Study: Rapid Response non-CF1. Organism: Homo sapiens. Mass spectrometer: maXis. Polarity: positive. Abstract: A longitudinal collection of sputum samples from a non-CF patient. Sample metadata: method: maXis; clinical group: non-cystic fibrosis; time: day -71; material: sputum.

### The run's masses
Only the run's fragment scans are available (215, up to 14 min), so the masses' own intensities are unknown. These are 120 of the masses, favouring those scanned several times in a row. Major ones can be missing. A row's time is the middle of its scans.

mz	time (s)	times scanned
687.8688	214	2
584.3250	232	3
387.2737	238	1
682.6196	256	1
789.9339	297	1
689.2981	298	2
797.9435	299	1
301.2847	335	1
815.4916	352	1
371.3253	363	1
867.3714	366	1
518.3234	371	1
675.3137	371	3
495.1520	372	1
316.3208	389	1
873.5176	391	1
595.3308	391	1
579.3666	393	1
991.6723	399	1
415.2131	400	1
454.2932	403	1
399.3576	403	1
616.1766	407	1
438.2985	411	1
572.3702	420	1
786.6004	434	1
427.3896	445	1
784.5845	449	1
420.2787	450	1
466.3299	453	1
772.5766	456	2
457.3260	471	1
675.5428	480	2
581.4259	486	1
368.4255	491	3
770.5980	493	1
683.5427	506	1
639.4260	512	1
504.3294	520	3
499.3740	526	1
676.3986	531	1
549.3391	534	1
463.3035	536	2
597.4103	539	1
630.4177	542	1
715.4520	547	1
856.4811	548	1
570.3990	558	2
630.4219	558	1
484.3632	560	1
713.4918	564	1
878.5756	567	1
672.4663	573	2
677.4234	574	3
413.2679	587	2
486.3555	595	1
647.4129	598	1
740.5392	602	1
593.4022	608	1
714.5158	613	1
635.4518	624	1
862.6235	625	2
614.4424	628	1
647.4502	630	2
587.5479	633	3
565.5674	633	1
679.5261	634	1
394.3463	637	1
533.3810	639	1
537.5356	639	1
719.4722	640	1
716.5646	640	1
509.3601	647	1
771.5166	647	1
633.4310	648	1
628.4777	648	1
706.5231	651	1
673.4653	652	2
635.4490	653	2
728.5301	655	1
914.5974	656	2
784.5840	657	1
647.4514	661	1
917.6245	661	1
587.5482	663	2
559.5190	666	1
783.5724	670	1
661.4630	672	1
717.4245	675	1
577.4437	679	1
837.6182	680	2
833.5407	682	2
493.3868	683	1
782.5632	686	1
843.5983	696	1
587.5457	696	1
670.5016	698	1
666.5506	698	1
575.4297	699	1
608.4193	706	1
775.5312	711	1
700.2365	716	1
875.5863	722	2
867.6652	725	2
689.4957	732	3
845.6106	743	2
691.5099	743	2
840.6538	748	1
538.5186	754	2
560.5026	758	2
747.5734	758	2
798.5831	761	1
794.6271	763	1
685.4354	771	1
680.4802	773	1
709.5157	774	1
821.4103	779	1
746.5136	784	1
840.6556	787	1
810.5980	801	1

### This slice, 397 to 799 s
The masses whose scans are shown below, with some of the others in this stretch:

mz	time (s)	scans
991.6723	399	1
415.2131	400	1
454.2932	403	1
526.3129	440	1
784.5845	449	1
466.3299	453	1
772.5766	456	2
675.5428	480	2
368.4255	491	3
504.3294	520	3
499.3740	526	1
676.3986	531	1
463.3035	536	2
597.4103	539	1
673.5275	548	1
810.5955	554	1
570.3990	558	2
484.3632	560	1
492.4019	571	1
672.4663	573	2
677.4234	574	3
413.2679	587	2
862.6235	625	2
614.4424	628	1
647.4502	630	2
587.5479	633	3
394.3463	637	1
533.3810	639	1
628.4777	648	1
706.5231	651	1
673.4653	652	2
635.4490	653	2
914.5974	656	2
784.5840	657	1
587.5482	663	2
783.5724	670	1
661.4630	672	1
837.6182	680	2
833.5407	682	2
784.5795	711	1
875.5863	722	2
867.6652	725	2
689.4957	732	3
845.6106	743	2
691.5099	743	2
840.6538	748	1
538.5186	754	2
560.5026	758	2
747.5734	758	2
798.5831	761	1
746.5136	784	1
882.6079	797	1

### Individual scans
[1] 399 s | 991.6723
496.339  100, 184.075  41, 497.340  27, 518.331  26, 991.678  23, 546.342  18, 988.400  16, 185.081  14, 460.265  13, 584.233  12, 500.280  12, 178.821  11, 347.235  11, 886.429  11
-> The ion is C48H101N2O14P2+. This scan alone may not settle the call. (p = 0.93).
Peak formulas, by exact mass:
  m/z 500.280 C32H38NO4+
  m/z 546.342 C24H53NO10P+
  m/z 991.678 C48H101N2O14P2+ precursor

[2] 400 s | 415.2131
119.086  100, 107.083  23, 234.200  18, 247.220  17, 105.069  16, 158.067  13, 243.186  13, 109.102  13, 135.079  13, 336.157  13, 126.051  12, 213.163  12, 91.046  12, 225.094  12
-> Tentative composition C24H31O6+.

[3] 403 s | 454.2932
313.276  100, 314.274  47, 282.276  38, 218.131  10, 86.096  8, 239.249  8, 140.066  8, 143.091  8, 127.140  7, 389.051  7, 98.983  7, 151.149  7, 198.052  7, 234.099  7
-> The ion is C21H45NO7P+.

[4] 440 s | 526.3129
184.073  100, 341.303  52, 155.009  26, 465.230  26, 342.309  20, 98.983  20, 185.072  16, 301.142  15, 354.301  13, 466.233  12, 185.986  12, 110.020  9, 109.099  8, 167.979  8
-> Tentatively the lipid LPS 18:0 (C24H48NO9P, [M+H]+). This scan alone may not settle the call. (p = 0.65).
Peak formulas, by exact mass:
  m/z 301.142 C11H26O7P+
  m/z 341.303 C21H41O3+
  m/z 354.301 C21H40NO3+

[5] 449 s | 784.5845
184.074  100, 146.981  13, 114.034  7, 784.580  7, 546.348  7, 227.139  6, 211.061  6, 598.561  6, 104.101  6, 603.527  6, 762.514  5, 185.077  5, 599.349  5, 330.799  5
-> Likely the lipid PC 36:3 (C44H82NO8P, [M+H]+). (p = 0.75).
Peak formulas, by exact mass:
  m/z 211.061 C10H11O5+
  m/z 784.580 C44H83NO8P+ precursor

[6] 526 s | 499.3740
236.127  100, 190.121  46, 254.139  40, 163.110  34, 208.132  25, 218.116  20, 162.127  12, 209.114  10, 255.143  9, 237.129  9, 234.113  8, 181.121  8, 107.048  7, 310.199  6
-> Tentative composition C27H51N2O6+. (p = 0.61).
Peak formulas, by exact mass:
  m/z 162.127 C11H16N+
  m/z 181.121 C11H17O2+
  m/z 190.121 C12H16NO+
  m/z 208.132 C12H18NO2+
  m/z 209.114 C7H17N2O5+
  m/z 234.113 C13H16NO3+
  m/z 236.127 C13H18NO3+
  m/z 254.139 C13H20NO4+
  m/z 310.199 C17H28NO4+

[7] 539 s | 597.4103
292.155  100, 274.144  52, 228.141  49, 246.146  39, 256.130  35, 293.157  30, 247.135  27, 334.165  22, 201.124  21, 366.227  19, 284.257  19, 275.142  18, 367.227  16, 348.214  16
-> Tentative composition C30H58N2NaO8+. (p = 0.57).
Peak formulas, by exact mass:
  m/z 201.124 C12H18NaO+
  m/z 246.146 C13H21NNaO2+
  m/z 247.135 C18H17N+•
  m/z 274.144 C16H20NO3+
  m/z 275.142 C20H19O+
  m/z 284.257 C17H34NO2+
  m/z 292.155 C16H22NO4+
  m/z 348.214 C18H31NNaO4+

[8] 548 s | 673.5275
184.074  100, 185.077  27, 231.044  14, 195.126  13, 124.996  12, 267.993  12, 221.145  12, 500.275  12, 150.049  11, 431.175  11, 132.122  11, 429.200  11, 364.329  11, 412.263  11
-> Likely formula C37H73N2O6P ([M+H]+, ion C37H74N2O6P+). (p = 0.75) Likely class: Sphingolipids.

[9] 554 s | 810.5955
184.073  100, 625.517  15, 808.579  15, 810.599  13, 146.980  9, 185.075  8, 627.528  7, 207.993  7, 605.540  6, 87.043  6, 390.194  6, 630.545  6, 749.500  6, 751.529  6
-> Likely formula C46H84NO8P ([M+H]+, ion C46H85NO8P+). (p = 0.82). Likely class: Glycerophospholipids.
Peak formulas, by exact mass:
  m/z 87.043 C4H7O2+
  m/z 630.545 C40H72NO4+
  m/z 751.529 C43H76O8P+ loss of C3H9N
  m/z 810.599 C46H85NO8P+ precursor

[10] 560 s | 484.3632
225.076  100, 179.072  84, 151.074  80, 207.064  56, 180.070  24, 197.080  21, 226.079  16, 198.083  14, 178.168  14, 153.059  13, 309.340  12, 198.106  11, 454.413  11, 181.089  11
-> Tentative composition C27H50NO6+. (p = 0.81).
Peak formulas, by exact mass:
  m/z 179.072 C13H9N+•
  m/z 181.089 C13H11N+•
  m/z 197.080 C10H13O4+
  m/z 207.064 C11H11O4+
  m/z 225.076 C11H13O5+

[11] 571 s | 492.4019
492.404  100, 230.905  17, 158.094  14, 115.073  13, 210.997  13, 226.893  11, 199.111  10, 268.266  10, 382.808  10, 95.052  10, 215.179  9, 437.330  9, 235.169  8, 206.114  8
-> The ion is C28H55NNaO4+. This ion alone may not settle the call.

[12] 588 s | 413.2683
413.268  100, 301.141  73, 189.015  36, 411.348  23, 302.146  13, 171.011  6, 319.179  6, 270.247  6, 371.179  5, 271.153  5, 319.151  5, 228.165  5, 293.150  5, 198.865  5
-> [M+Na]+ of C24H38O4; a weak lead is Dioctyl Phthalate, CCCCCCCCOC(=O)c1ccccc1C(=O)OCCCCCCCC or something close to it. (p = 0.58). Likely class: Benzene and substituted derivatives.
Peak formulas, by exact mass:
  m/z 189.015 C8H6NaO4+
  m/z 301.141 C16H22NaO4+
  m/z 413.268 C24H38NaO4+ precursor

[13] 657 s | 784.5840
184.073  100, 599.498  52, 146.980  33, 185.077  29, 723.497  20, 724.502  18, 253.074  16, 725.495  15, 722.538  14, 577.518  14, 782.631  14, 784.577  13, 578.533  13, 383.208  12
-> Likely the lipid PC 36:3 (C44H82NO8P, [M+H]+).

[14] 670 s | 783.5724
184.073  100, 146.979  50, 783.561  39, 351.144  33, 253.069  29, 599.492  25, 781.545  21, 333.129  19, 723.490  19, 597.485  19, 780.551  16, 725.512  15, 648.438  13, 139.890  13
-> Tentative composition C44H81NO8P+. The selected precursor is its M+1 isotope peak.

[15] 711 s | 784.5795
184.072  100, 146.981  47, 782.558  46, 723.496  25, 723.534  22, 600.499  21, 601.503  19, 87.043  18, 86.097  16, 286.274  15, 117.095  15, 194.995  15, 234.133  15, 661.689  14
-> Tentatively the lipid PC 36:3 (C44H82NO8P, [M+H]+).

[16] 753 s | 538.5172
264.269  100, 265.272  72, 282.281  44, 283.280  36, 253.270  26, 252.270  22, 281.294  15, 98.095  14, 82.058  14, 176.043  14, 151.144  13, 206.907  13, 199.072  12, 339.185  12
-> Likely the lipid Cer 34:1;O2 (C34H67NO3, [M+H]+). Much of the strong signal is not assigned to this ion.

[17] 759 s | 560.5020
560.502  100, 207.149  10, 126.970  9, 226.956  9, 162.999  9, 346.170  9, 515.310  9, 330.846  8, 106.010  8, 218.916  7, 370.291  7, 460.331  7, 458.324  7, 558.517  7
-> Comes out with scan 16, and together they fit one molecule, C34H67NO3, as [M+H]+ there and [M+Na]+ here. That would make the ion C34H67NNaO3+.

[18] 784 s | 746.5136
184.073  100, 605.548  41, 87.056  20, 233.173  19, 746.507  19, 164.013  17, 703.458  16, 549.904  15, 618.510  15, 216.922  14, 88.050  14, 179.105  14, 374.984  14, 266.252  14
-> Tentative composition C43H73NO7P+.

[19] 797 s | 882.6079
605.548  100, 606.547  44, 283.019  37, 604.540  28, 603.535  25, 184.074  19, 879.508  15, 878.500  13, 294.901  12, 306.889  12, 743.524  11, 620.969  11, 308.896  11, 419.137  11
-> Tentative composition C45H89NO13P+. (p = 0.58).
Peak formulas, by exact mass:
  m/z 603.535 C39H71O4+
  m/z 604.540 C35H75NO4P+
  m/z 605.548 C39H73O4+
  m/z 606.547 C38H72NO4+

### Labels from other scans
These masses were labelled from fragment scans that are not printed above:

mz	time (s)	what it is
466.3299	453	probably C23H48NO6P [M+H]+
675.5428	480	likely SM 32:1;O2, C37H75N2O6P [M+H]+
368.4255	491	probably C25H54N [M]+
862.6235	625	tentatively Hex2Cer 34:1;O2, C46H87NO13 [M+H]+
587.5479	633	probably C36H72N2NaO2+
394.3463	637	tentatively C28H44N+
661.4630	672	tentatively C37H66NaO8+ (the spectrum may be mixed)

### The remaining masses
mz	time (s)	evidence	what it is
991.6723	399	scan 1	probably C48H101N2O14P2+
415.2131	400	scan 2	tentatively C24H31O6+
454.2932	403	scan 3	probably C21H45NO7P+
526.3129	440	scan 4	tentatively LPS 18:0, C24H48NO9P [M+H]+
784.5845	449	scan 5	likely PC 36:3, C44H82NO8P [M+H]+
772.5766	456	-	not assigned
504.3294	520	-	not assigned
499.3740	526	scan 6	tentatively C27H51N2O6+
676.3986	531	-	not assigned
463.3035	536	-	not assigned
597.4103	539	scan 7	tentatively C30H58N2NaO8+
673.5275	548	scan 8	probably C37H73N2O6P [M+H]+
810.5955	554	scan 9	probably C46H84NO8P [M+H]+
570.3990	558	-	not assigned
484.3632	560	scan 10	tentatively C27H50NO6+
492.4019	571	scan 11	probably C28H55NNaO4+
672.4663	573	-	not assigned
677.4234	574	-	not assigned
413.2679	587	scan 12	tentatively Dioctyl Phthalate or an isomer, C24H38O4 [M+Na]+, usually a lab contaminant
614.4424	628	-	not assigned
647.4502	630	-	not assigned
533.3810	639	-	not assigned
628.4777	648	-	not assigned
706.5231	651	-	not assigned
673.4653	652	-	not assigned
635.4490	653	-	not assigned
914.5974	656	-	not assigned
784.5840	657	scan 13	likely PC 36:3, C44H82NO8P [M+H]+
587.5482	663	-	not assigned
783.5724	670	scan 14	perhaps an isotope peak of C44H81NO8P+
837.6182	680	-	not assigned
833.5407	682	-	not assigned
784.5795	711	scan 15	tentatively PC 36:3, C44H82NO8P [M+H]+
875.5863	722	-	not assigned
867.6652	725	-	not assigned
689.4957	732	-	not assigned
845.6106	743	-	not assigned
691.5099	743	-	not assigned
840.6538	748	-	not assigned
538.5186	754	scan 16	likely Cer 34:1;O2, C34H67NO3 [M+H]+ (the spectrum may be mixed)
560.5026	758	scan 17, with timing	probably [M+Na]+ of the molecule that gives 538.5186 (likely Cer 34:1;O2)
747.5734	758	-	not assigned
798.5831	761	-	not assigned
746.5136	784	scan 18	tentatively C43H73NO7P+
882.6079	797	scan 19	tentatively C45H89NO13P+

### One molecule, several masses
- At 754 s, 2 masses probably come from one molecule, likely Cer 34:1;O2 (C34H67NO3): 538.5186 [M+H]+ and 560.5026 [M+Na]+.